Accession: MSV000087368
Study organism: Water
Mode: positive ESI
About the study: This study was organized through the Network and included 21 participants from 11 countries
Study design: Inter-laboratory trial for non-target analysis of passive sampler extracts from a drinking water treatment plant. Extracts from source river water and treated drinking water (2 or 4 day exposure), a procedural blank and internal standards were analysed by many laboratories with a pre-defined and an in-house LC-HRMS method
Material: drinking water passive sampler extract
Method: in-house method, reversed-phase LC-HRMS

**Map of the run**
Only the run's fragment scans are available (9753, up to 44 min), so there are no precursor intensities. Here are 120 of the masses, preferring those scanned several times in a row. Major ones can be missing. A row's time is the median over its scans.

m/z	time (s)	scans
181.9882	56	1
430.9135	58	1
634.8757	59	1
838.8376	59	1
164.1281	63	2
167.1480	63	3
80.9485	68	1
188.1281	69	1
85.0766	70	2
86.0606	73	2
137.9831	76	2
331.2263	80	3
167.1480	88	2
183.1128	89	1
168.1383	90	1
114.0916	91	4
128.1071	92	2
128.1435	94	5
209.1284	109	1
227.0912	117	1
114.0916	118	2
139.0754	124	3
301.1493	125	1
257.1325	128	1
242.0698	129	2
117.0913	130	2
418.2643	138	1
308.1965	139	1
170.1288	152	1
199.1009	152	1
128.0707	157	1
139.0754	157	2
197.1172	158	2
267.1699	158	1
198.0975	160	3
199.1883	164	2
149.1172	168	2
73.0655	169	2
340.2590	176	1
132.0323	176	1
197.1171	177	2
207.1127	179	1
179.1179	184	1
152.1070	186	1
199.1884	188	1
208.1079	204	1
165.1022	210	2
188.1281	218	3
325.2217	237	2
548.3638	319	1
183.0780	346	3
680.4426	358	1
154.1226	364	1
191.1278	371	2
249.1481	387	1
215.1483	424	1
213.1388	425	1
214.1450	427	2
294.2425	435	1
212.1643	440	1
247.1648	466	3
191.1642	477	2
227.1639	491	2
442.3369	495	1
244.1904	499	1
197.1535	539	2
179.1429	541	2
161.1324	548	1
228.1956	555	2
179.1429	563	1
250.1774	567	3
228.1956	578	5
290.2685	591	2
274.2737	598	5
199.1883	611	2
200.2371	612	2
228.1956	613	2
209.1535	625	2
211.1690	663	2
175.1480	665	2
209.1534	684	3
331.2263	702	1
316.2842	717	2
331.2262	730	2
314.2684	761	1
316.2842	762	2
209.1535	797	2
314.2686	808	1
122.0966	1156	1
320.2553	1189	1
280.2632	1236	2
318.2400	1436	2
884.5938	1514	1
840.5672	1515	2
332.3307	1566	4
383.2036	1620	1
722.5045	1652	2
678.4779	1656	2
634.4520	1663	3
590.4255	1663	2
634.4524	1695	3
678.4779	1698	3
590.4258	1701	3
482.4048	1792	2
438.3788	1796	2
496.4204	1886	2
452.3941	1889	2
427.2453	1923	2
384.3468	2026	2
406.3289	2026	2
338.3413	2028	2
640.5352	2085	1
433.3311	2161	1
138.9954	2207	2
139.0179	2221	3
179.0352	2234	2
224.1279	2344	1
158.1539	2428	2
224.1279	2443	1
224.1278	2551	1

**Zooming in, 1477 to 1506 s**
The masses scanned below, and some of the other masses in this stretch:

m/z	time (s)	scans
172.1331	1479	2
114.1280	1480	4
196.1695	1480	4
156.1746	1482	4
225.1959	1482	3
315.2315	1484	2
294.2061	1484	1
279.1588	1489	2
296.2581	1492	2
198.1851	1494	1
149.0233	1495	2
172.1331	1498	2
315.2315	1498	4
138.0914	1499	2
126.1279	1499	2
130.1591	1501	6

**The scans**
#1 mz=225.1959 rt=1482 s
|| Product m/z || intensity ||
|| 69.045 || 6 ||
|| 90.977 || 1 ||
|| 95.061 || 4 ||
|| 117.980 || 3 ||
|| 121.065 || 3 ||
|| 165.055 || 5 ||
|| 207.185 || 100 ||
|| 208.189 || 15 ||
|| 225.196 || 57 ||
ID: Likely formula C13H24N2O ([M+H]+, ion C13H25N2O+). (p = 0.96).
Annotated peaks: m/z 69.045 C3H5N2+ (loss of C10H20O) | m/z 207.185 C13H23N2+ (loss of H2O) | m/z 225.196 precursor
Ranked candidates for C13H24N2O [M+H]+: 1-(1H-imidazol-2-yl)decan-1-ol, CCCCCCCCCC(O)c1ncc[nH]1 36% | 1-(1H-imidazol-2-yl)decan-2-ol, CCCCCCCCC(O)Cc1ncc[nH]1 12% | CCCCCCCCCC(O)c1cnc[nH]1 (in silico) 4% | not listed 48%

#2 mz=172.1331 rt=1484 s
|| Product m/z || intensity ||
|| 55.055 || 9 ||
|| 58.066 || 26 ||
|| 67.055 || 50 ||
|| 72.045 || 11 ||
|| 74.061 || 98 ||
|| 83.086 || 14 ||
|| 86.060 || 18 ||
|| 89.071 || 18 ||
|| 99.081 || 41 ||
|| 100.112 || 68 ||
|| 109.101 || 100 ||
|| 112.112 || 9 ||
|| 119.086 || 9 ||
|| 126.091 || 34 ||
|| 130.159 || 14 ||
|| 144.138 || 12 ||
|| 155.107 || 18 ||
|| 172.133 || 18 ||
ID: Composition C9H18NO2+; not identified further. (p = 1.00).
Annotated peaks: m/z 55.055 C4H7+ (loss of C5H11NO2) | m/z 67.055 C5H7+ (loss of C4H11NO2) | m/z 83.086 C6H11+ (loss of C3H7NO2) | m/z 99.081 C6H11O+ (loss of C3H7NO) | m/z 109.101 C8H13+ (loss of CH5NO2) | m/z 119.086 C9H11+ (loss of 2 H2O + NH3) | m/z 155.107 C9H15O2+ (loss of NH3) | m/z 172.133 precursor

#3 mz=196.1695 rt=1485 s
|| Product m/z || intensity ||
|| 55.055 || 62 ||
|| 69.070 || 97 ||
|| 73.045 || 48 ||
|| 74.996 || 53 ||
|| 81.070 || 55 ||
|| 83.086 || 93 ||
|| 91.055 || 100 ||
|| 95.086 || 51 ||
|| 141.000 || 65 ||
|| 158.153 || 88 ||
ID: Composition C12H22NO+; not identified further. (p = 0.99).
Annotated peaks: m/z 69.070 C5H9+ (loss of C7H13NO) | m/z 81.070 C6H9+ (loss of C6H13NO) | m/z 83.086 C6H11+ (loss of C6H11NO) | m/z 91.055 C7H7+ | m/z 95.086 C7H11+ (loss of C5H11NO) | m/z 158.153 C9H20NO+ (loss of C3H2)

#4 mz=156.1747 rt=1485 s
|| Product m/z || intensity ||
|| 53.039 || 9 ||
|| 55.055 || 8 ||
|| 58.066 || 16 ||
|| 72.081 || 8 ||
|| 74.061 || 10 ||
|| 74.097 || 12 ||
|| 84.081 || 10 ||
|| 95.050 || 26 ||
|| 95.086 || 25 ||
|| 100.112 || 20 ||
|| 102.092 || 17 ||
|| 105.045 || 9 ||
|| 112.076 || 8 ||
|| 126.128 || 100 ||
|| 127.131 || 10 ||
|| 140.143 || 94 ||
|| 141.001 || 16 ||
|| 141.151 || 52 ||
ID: Composition C10H22N+; not identified further. (p = 0.98).
Annotated peaks: m/z 53.039 C4H5+ | m/z 55.055 C4H7+ (loss of C6H15N) | m/z 58.066 C3H8N+ (loss of C7H14) | m/z 72.081 C4H10N+ (loss of C6H12) | m/z 74.097 C4H12N+ (loss of C6H10) | m/z 84.081 C5H10N+ (loss of C5H12) | m/z 100.112 C6H14N+ (loss of C4H8) | m/z 126.128 C8H16N+ (loss of C2H6) | m/z 140.143 C9H18N+ (loss of CH4)

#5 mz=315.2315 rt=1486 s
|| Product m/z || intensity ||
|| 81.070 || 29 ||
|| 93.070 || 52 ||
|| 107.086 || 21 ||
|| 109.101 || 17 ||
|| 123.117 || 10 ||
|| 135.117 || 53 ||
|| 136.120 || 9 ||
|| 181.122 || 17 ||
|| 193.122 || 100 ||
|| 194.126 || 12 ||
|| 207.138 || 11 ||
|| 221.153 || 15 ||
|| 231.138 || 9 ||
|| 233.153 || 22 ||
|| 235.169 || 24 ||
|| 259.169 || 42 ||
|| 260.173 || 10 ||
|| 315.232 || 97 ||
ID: Likely formula C21H30O2 ([M+H]+, ion C21H31O2+). (p = 0.95).
Annotated peaks: m/z 81.070 C6H9+ | m/z 93.070 C7H9+ | m/z 107.086 C8H11+ | m/z 109.101 C8H13+ | m/z 123.117 C9H15+ (loss of C12H16O2) | m/z 135.117 C10H15+ (loss of C11H16O2) | m/z 181.122 C11H17O2+ (loss of C10H14) | m/z 193.122 C12H17O2+ (loss of C9H14) | m/z 207.138 C13H19O2+ (loss of C8H12) | m/z 221.153 C14H21O2+ (loss of C7H10) | m/z 231.138 C15H19O2+ (loss of C6H12) | m/z 233.153 C15H21O2+ (loss of C6H10) | m/z 235.169 C15H23O2+ (loss of C6H8) | m/z 259.169 C17H23O2+ (loss of C4H8) | m/z 315.232 precursor
Ranked candidates for C21H30O2 [M+H]+: delta9-Tetrahydrocannabinol, CCCCCc1cc(O)c2c(c1)OC(C)(C)C1CCC(C)=CC21 21% | Cannabidiol, C=C(C)C1CCC(C)=CC1c1c(O)cc(CCCCC)cc1O 19% | Isotetrahydrocannabinol, C=C(C)C1CCC2(C)CC1c1c(O)cc(CCCCC)cc1O2 4% | C=C(C)C1CCC=C(C)C1c1c(O)cc(CCCCC)cc1O 4% | CC=CC1CCC(C)=CC1c1c(O)cc(CCCCC)cc1O 4% | not listed 48%

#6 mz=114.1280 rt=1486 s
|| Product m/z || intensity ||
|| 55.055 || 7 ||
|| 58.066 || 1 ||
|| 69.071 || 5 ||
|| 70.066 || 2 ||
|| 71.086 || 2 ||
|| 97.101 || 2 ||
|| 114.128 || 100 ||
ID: Likely formula C7H15N ([M+H]+, ion C7H16N+). (p = 0.99).
Annotated peaks: m/z 55.055 C4H7+ (loss of C3H9N) | m/z 58.066 C3H8N+ (loss of C4H8) | m/z 69.071 C5H9+ (loss of C2H7N) | m/z 70.066 C4H8N+ (loss of C3H8) | m/z 71.086 C5H11+ (loss of C2H5N) | m/z 97.101 C7H13+ (loss of NH3) | m/z 114.128 precursor
Ranked candidates for C7H15N [M+H]+: Azocane, C1CCCNCCC1 10% | 2,6-Dimethylpiperidine, CC1CCCC(C)N1 4% | hept-6-en-1-amine, C=CCCCCCN 3% | N-ethenyl-3-methylbutan-1-amine, C=CNCCC(C)C 3% | not listed 80%

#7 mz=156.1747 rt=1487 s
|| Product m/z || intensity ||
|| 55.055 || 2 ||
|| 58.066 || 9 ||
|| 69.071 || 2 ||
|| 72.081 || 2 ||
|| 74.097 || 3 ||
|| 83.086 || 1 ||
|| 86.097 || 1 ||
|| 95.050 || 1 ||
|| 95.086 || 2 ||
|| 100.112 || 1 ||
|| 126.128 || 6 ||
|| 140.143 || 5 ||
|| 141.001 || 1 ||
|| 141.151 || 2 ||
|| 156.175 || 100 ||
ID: Composition C10H22N+; not identified further. (p = 1.00).
Annotated peaks: m/z 55.055 C4H7+ (loss of C6H15N) | m/z 58.066 C3H8N+ (loss of C7H14) | m/z 69.071 C5H9+ (loss of C5H13N) | m/z 72.081 C4H10N+ (loss of C6H12) | m/z 74.097 C4H12N+ (loss of C6H10) | m/z 83.086 C6H11+ (loss of C4H11N) | m/z 86.097 C5H12N+ (loss of C5H10) | m/z 100.112 C6H14N+ (loss of C4H8) | m/z 126.128 C8H16N+ (loss of C2H6) | m/z 140.143 C9H18N+ (loss of CH4) | m/z 156.175 precursor
Ranked candidates for C10H22N [M]+: 1,1,4,4-tetramethylazepan-1-ium, CC1(C)CCC[N+](C)(C)CC1 10% | 1,1,2,2,3,3-hexamethylpyrrolidin-1-ium, CC1(C)CC[N+](C)(C)C1(C)C 4% | not listed 86%

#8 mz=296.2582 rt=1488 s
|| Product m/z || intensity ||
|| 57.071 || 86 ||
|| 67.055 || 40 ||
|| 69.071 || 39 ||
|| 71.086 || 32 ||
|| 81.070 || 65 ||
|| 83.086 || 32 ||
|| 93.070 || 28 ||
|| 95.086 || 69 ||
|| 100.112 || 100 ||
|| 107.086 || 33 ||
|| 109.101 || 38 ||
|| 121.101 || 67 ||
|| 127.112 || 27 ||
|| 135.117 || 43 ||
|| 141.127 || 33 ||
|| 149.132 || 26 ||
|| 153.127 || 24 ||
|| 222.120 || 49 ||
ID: Composition C18H34NO2+; not identified further. (p = 1.00).
Annotated peaks: m/z 57.071 C4H9+ | m/z 67.055 C5H7+ | m/z 69.071 C5H9+ | m/z 71.086 C5H11+ | m/z 81.070 C6H9+ | m/z 83.086 C6H11+ | m/z 93.070 C7H9+ | m/z 95.086 C7H11+ | m/z 100.112 C6H14N+ (loss of C12H20O2) | m/z 107.086 C8H11+ (loss of C10H23NO2) | m/z 109.101 C8H13+ (loss of C10H21NO2) | m/z 121.101 C9H13+ (loss of C9H21NO2) | m/z 127.112 C8H15O+ (loss of C10H19NO) | m/z 135.117 C10H15+ (loss of C8H19NO2) | m/z 141.127 C9H17O+ (loss of C9H17NO) | m/z 149.132 C11H17+ (loss of C7H17NO2) | m/z 153.127 C10H17O+ (loss of C8H17NO)

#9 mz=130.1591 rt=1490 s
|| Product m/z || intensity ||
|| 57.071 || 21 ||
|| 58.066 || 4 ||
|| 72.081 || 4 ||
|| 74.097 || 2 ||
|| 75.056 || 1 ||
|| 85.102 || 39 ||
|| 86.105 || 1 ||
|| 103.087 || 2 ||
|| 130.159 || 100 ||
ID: Composition C8H20N+; not identified further. (p = 0.97). Class: Organonitrogen compounds.
Annotated peaks: m/z 57.071 C4H9+ (loss of C4H11N) | m/z 58.066 C3H8N+ (loss of C5H12) | m/z 72.081 C4H10N+ (loss of C4H10) | m/z 74.097 C4H12N+ (loss of C4H8) | m/z 85.102 C6H13+ (loss of C2H7N) | m/z 130.159 precursor

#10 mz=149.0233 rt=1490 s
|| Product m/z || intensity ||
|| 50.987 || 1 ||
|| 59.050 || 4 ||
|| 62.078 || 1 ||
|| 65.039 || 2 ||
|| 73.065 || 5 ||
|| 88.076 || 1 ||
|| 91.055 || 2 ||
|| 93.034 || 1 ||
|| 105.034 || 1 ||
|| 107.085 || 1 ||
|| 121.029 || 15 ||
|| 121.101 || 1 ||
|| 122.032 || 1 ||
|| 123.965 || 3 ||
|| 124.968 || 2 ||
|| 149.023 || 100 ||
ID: Composition C8H5O3+; not identified further. (p = 1.00).
Annotated peaks: m/z 65.039 C5H5+ (loss of C3O3) | m/z 93.034 C6H5O+ (loss of C2O2) | m/z 105.034 C7H5O+ (loss of CO2) | m/z 121.029 C7H5O2+ (loss of CO) | m/z 149.023 precursor

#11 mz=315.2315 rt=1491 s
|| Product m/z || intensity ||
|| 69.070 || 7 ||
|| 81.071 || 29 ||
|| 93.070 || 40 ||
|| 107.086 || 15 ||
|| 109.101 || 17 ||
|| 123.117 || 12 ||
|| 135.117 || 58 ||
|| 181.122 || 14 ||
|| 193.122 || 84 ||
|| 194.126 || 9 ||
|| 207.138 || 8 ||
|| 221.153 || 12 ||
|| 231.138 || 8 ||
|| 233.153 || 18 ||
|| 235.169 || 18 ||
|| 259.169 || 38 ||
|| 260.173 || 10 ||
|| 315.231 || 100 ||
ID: Likely formula C21H30O2 ([M+H]+, ion C21H31O2+). (p = 0.95).
Annotated peaks: m/z 69.070 C5H9+ | m/z 81.071 C6H9+ | m/z 93.070 C7H9+ | m/z 107.086 C8H11+ | m/z 109.101 C8H13+ | m/z 123.117 C9H15+ (loss of C12H16O2) | m/z 135.117 C10H15+ (loss of C11H16O2) | m/z 181.122 C11H17O2+ (loss of C10H14) | m/z 193.122 C12H17O2+ (loss of C9H14) | m/z 207.138 C13H19O2+ (loss of C8H12) | m/z 221.153 C14H21O2+ (loss of C7H10) | m/z 231.138 C15H19O2+ (loss of C6H12) | m/z 233.153 C15H21O2+ (loss of C6H10) | m/z 235.169 C15H23O2+ (loss of C6H8) | m/z 259.169 C17H23O2+ (loss of C4H8) | m/z 315.231 precursor
Ranked candidates for C21H30O2 [M+H]+: delta9-Tetrahydrocannabinol, CCCCCc1cc(O)c2c(c1)OC(C)(C)C1CCC(C)=CC21 21% | Cannabidiol, C=C(C)C1CCC(C)=CC1c1c(O)cc(CCCCC)cc1O 19% | Isotetrahydrocannabinol, C=C(C)C1CCC2(C)CC1c1c(O)cc(CCCCC)cc1O2 4% | C=C(C)C1CCC=C(C)C1c1c(O)cc(CCCCC)cc1O 4% | CC=CC1CCC(C)=CC1c1c(O)cc(CCCCC)cc1O 4% | not listed 48%

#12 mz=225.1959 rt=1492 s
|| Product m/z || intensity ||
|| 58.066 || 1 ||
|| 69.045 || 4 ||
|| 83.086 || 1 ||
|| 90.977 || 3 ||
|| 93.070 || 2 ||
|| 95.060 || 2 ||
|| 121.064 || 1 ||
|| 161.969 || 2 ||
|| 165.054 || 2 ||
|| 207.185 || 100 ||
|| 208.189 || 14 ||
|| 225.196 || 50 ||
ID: Likely formula C13H24N2O ([M+H]+, ion C13H25N2O+). (p = 0.96).
Annotated peaks: m/z 69.045 C3H5N2+ (loss of C10H20O) | m/z 207.185 C13H23N2+ (loss of H2O) | m/z 225.196 precursor
Ranked candidates for C13H24N2O [M+H]+: 1-(1H-imidazol-2-yl)decan-1-ol, CCCCCCCCCC(O)c1ncc[nH]1 36% | 1-(1H-imidazol-2-yl)decan-2-ol, CCCCCCCCC(O)Cc1ncc[nH]1 12% | CCCCCCCCCC(O)c1cnc[nH]1 (in silico) 4% | not listed 48%

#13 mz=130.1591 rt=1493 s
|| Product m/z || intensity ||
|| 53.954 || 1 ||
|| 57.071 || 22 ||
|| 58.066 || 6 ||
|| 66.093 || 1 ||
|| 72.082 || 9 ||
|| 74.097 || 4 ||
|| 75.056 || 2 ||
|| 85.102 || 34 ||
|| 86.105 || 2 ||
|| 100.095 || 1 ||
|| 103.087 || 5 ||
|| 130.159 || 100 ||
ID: Composition C8H20N+; not identified further. (p = 0.97). Class: Organonitrogen compounds.
Annotated peaks: m/z 57.071 C4H9+ (loss of C4H11N) | m/z 58.066 C3H8N+ (loss of C5H12) | m/z 72.082 C4H10N+ (loss of C4H10) | m/z 74.097 C4H12N+ (loss of C4H8) | m/z 85.102 C6H13+ (loss of C2H7N) | m/z 130.159 precursor

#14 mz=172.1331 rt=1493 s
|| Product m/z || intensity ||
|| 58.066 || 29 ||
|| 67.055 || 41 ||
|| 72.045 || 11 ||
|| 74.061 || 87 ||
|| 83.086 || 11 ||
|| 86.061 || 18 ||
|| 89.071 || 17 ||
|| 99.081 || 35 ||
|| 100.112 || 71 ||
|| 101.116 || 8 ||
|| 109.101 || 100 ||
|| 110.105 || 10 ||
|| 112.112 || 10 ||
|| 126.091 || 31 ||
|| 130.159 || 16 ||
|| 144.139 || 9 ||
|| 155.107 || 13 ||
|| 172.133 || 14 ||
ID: Composition C9H18NO2+; not identified further. (p = 1.00).
Annotated peaks: m/z 67.055 C5H7+ (loss of C4H11NO2) | m/z 83.086 C6H11+ (loss of C3H7NO2) | m/z 99.081 C6H11O+ (loss of C3H7NO) | m/z 109.101 C8H13+ (loss of CH5NO2) | m/z 155.107 C9H15O2+ (loss of NH3) | m/z 172.133 precursor

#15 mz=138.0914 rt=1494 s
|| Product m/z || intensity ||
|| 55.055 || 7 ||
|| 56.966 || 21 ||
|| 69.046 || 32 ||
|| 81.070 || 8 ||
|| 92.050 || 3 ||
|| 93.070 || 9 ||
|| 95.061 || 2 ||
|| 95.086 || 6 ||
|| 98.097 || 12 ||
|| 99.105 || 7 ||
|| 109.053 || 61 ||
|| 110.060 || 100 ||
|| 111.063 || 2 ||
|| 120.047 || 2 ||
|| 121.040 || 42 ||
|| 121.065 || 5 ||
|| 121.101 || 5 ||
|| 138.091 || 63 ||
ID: Likely formula C8H11NO ([M+H]+, ion C8H12NO+). (p = 0.95).
Annotated peaks: m/z 55.055 C4H7+ (loss of C4H5NO) | m/z 81.070 C6H9+ (loss of C2H3NO) | m/z 93.070 C7H9+ (loss of CH3NO) | m/z 95.086 C7H11+ (loss of HNCO) | m/z 109.053 C6H7NO+• | m/z 110.060 C6H8NO+ (loss of C2H4) | m/z 121.065 C8H9O+ (loss of NH3) | m/z 138.091 precursor
Ranked candidates for C8H11NO [M+H]+: 4-(ethylamino)phenol, CCNc1ccc(O)cc1 15% | not listed 85%

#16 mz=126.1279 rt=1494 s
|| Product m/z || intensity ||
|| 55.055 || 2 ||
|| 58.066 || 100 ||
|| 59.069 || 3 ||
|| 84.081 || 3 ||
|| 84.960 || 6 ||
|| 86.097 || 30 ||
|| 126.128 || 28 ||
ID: Composition C8H16N+; not identified further. May be an in-source fragment. (p = 0.97).
Annotated peaks: m/z 58.066 C3H8N+ (loss of C5H8) | m/z 86.097 C5H12N+ (loss of C3H4) | m/z 126.128 precursor

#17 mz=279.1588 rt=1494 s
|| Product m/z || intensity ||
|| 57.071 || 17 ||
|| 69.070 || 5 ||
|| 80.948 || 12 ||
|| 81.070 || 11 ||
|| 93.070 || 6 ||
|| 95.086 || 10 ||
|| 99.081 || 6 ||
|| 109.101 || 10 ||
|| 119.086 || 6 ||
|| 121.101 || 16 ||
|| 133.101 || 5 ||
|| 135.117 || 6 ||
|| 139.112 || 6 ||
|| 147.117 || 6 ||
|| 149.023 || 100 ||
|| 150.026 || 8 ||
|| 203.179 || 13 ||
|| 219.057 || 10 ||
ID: Likely formula C16H22O4 ([M+H]+, ion C16H23O4+). (p = 1.00). Class: Benzene and substituted derivatives.
Annotated peaks: m/z 57.071 C4H9+ | m/z 69.070 C5H9+ | m/z 81.070 C6H9+ (loss of C10H14O4) | m/z 93.070 C7H9+ (loss of C9H14O4) | m/z 95.086 C7H11+ (loss of C9H12O4) | m/z 99.081 C6H11O+ (loss of C10H12O3) | m/z 109.101 C8H13+ (loss of C8H10O4) | m/z 119.086 C9H11+ (loss of C7H12O4) | m/z 121.101 C9H13+ (loss of C7H10O4) | m/z 133.101 C10H13+ (loss of C6H10O4) | m/z 135.117 C10H15+ (loss of C6H8O4) | m/z 139.112 C9H15O+ (loss of C7H8O3) | m/z 147.117 C11H15+ (loss of C5H8O4) | m/z 149.023 C8H5O3+ (loss of C8H18O)
Ranked candidates for C16H22O4 [M+H]+: Dibutyl phthalate, CCCCOC(=O)c1ccccc1C(=O)OCCCC 29% | Diisobutyl phthalate, CC(C)COC(=O)c1ccccc1C(=O)OCC(C)C 7% | not listed 64%

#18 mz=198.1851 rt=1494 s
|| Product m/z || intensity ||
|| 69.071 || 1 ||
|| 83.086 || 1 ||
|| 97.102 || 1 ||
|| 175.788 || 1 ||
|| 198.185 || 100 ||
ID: Composition C12H24NO+; not identified further. (p = 0.99).
Annotated peaks: m/z 69.071 C5H9+ (loss of C7H15NO) | m/z 83.086 C6H11+ (loss of C6H13NO) | m/z 97.102 C7H13+ (loss of C5H11NO) | m/z 198.185 precursor

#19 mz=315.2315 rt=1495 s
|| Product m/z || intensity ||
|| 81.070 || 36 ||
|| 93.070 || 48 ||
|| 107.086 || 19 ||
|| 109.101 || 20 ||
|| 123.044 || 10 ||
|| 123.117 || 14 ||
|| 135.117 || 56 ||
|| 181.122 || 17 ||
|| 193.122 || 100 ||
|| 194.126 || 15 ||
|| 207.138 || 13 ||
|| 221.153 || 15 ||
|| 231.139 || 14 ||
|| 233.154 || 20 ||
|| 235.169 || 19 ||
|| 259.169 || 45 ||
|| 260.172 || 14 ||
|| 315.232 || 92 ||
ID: Likely formula C21H30O2 ([M+H]+, ion C21H31O2+). (p = 0.95).
Annotated peaks: m/z 81.070 C6H9+ | m/z 93.070 C7H9+ | m/z 107.086 C8H11+ | m/z 109.101 C8H13+ | m/z 123.044 C7H7O2+ (loss of C14H24) | m/z 123.117 C9H15+ (loss of C12H16O2) | m/z 135.117 C10H15+ (loss of C11H16O2) | m/z 181.122 C11H17O2+ (loss of C10H14) | m/z 193.122 C12H17O2+ (loss of C9H14) | m/z 207.138 C13H19O2+ (loss of C8H12) | m/z 221.153 C14H21O2+ (loss of C7H10) | m/z 233.154 C15H21O2+ (loss of C6H10) | m/z 235.169 C15H23O2+ (loss of C6H8) | m/z 259.169 C17H23O2+ (loss of C4H8) | m/z 315.232 precursor
Ranked candidates for C21H30O2 [M+H]+: delta9-Tetrahydrocannabinol, CCCCCc1cc(O)c2c(c1)OC(C)(C)C1CCC(C)=CC21 21% | Cannabidiol, C=C(C)C1CCC(C)=CC1c1c(O)cc(CCCCC)cc1O 19% | Isotetrahydrocannabinol, C=C(C)C1CCC2(C)CC1c1c(O)cc(CCCCC)cc1O2 4% | C=C(C)C1CCC=C(C)C1c1c(O)cc(CCCCC)cc1O 4% | CC=CC1CCC(C)=CC1c1c(O)cc(CCCCC)cc1O 4% | not listed 48%

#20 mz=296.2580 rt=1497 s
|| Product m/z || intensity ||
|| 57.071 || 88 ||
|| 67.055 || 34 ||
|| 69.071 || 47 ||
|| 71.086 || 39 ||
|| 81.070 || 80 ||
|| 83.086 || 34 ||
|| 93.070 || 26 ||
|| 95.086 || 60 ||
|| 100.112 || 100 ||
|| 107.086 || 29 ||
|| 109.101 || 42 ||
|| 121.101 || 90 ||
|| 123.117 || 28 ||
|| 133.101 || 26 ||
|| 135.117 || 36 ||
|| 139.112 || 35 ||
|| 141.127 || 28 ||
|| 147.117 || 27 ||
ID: Composition C18H34NO2+; not identified further. (p = 1.00).
Annotated peaks: m/z 57.071 C4H9+ | m/z 67.055 C5H7+ | m/z 69.071 C5H9+ | m/z 71.086 C5H11+ | m/z 81.070 C6H9+ | m/z 83.086 C6H11+ | m/z 93.070 C7H9+ | m/z 95.086 C7H11+ | m/z 100.112 C6H14N+ (loss of C12H20O2) | m/z 107.086 C8H11+ (loss of C10H23NO2) | m/z 109.101 C8H13+ (loss of C10H21NO2) | m/z 121.101 C9H13+ (loss of C9H21NO2) | m/z 123.117 C9H15+ (loss of C9H19NO2) | m/z 133.101 C10H13+ | m/z 135.117 C10H15+ (loss of C8H19NO2) | m/z 139.112 C9H15O+ (loss of C9H19NO) | m/z 141.127 C9H17O+ (loss of C9H17NO) | m/z 147.117 C11H15+

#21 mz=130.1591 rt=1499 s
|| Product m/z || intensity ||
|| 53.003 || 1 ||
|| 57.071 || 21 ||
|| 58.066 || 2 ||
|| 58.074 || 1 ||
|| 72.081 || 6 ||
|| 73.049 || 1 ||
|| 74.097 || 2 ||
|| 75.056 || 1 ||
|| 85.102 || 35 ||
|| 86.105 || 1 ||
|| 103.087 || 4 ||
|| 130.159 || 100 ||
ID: Composition C8H20N+; not identified further. (p = 0.97). Class: Organonitrogen compounds.
Annotated peaks: m/z 57.071 C4H9+ (loss of C4H11N) | m/z 58.066 C3H8N+ (loss of C5H12) | m/z 72.081 C4H10N+ (loss of C4H10) | m/z 74.097 C4H12N+ (loss of C4H8) | m/z 85.102 C6H13+ (loss of C2H7N) | m/z 130.159 precursor

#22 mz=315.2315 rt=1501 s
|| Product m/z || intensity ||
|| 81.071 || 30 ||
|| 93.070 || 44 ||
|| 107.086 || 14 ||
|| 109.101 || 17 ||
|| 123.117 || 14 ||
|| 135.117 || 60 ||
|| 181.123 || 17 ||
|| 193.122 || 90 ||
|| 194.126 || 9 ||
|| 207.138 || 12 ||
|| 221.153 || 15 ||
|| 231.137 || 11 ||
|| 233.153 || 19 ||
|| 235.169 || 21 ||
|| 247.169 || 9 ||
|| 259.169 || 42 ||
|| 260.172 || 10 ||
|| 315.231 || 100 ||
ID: Likely formula C21H30O2 ([M+H]+, ion C21H31O2+). (p = 0.95).
Annotated peaks: m/z 81.071 C6H9+ | m/z 93.070 C7H9+ | m/z 107.086 C8H11+ | m/z 109.101 C8H13+ | m/z 123.117 C9H15+ (loss of C12H16O2) | m/z 135.117 C10H15+ (loss of C11H16O2) | m/z 181.123 C11H17O2+ (loss of C10H14) | m/z 193.122 C12H17O2+ (loss of C9H14) | m/z 207.138 C13H19O2+ (loss of C8H12) | m/z 221.153 C14H21O2+ (loss of C7H10) | m/z 231.137 C15H19O2+ (loss of C6H12) | m/z 233.153 C15H21O2+ (loss of C6H10) | m/z 235.169 C15H23O2+ (loss of C6H8) | m/z 247.169 C16H23O2+ (loss of C5H8) | m/z 259.169 C17H23O2+ (loss of C4H8) | m/z 315.231 precursor
Ranked candidates for C21H30O2 [M+H]+: delta9-Tetrahydrocannabinol, CCCCCc1cc(O)c2c(c1)OC(C)(C)C1CCC(C)=CC21 21% | Cannabidiol, C=C(C)C1CCC(C)=CC1c1c(O)cc(CCCCC)cc1O 19% | Isotetrahydrocannabinol, C=C(C)C1CCC2(C)CC1c1c(O)cc(CCCCC)cc1O2 4% | C=C(C)C1CCC=C(C)C1c1c(O)cc(CCCCC)cc1O 4% | CC=CC1CCC(C)=CC1c1c(O)cc(CCCCC)cc1O 4% | not listed 48%

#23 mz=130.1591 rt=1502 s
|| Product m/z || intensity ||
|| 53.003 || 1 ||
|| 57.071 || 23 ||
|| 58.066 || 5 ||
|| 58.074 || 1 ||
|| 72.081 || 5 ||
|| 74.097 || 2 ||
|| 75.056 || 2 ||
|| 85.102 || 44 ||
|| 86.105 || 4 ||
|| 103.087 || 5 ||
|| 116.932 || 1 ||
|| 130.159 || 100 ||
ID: Composition C8H20N+; not identified further. (p = 0.97). Class: Organonitrogen compounds.
Annotated peaks: m/z 57.071 C4H9+ (loss of C4H11N) | m/z 58.066 C3H8N+ (loss of C5H12) | m/z 72.081 C4H10N+ (loss of C4H10) | m/z 74.097 C4H12N+ (loss of C4H8) | m/z 85.102 C6H13+ (loss of C2H7N) | m/z 130.159 precursor

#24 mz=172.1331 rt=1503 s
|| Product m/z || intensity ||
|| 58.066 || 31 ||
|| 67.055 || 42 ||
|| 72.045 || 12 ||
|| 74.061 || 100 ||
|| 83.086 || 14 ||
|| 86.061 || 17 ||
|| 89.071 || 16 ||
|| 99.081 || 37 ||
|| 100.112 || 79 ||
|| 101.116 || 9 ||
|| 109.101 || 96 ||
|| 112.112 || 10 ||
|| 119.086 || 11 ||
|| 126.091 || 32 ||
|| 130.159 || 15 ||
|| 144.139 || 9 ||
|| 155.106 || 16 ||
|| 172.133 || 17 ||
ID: Composition C9H18NO2+; not identified further. (p = 1.00).
Annotated peaks: m/z 67.055 C5H7+ (loss of C4H11NO2) | m/z 83.086 C6H11+ (loss of C3H7NO2) | m/z 99.081 C6H11O+ (loss of C3H7NO) | m/z 109.101 C8H13+ (loss of CH5NO2) | m/z 119.086 C9H11+ (loss of 2 H2O + NH3) | m/z 155.106 C9H15O2+ (loss of NH3) | m/z 172.133 precursor

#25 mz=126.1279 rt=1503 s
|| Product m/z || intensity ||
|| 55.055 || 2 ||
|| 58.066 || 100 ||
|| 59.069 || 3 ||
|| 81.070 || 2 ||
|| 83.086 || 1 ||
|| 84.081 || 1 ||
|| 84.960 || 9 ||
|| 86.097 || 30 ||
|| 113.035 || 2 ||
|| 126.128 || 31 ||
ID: Composition C8H16N+; not identified further. May be an in-source fragment. (p = 0.98).
Annotated peaks: m/z 58.066 C3H8N+ (loss of C5H8) | m/z 86.097 C5H12N+ (loss of C3H4) | m/z 126.128 precursor

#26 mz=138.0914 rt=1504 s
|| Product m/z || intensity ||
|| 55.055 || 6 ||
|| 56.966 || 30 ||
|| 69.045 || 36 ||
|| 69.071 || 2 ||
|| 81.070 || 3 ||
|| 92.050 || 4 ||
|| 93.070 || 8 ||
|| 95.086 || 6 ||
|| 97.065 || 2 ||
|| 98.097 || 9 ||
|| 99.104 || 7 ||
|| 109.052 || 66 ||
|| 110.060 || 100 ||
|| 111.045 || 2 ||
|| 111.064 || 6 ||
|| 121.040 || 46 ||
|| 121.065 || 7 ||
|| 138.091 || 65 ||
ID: Likely formula C8H11NO ([M+H]+, ion C8H12NO+). (p = 0.95).
Annotated peaks: m/z 55.055 C4H7+ (loss of C4H5NO) | m/z 93.070 C7H9+ (loss of CH3NO) | m/z 95.086 C7H11+ (loss of HNCO) | m/z 109.052 C6H7NO+• | m/z 110.060 C6H8NO+ (loss of C2H4) | m/z 121.065 C8H9O+ (loss of NH3) | m/z 138.091 precursor
Ranked candidates for C8H11NO [M+H]+: 4-(ethylamino)phenol, CCNc1ccc(O)cc1 15% | not listed 85%

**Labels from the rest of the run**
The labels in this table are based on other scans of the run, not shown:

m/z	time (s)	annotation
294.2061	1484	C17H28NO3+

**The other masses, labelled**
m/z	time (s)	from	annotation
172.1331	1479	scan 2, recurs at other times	C9H18NO2+ (perhaps background, or a peak's tail)
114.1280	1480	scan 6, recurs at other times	probably C7H15N [M+H]+ (perhaps background, or a peak's tail)
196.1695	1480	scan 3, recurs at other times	C12H22NO+ (perhaps background, or a peak's tail)
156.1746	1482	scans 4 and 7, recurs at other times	C10H22N+ (perhaps background, or a peak's tail)
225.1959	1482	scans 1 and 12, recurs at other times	probably C13H24N2O [M+H]+ (perhaps background, or a peak's tail)
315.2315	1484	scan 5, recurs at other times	probably C21H30O2 [M+H]+ (perhaps background, or a peak's tail)
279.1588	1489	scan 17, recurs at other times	probably C16H22O4 [M+H]+ (perhaps background, or a peak's tail)
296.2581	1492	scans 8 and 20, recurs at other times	C18H34NO2+ (perhaps background, or a peak's tail)
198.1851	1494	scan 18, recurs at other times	C12H24NO+ (perhaps background, or a peak's tail)
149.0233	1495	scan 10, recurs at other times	C8H5O3+ (perhaps background, or a peak's tail)
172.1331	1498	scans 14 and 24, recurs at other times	C9H18NO2+ (perhaps background, or a peak's tail)
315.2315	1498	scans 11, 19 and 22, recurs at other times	probably C21H30O2 [M+H]+ (perhaps background, or a peak's tail)
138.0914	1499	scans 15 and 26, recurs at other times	probably C8H11NO [M+H]+ (perhaps background, or a peak's tail)
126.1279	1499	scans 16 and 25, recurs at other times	probably C8H16N+ (perhaps background, or a peak's tail)
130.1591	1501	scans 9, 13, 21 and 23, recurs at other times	C8H20N+ (perhaps background, or a peak's tail)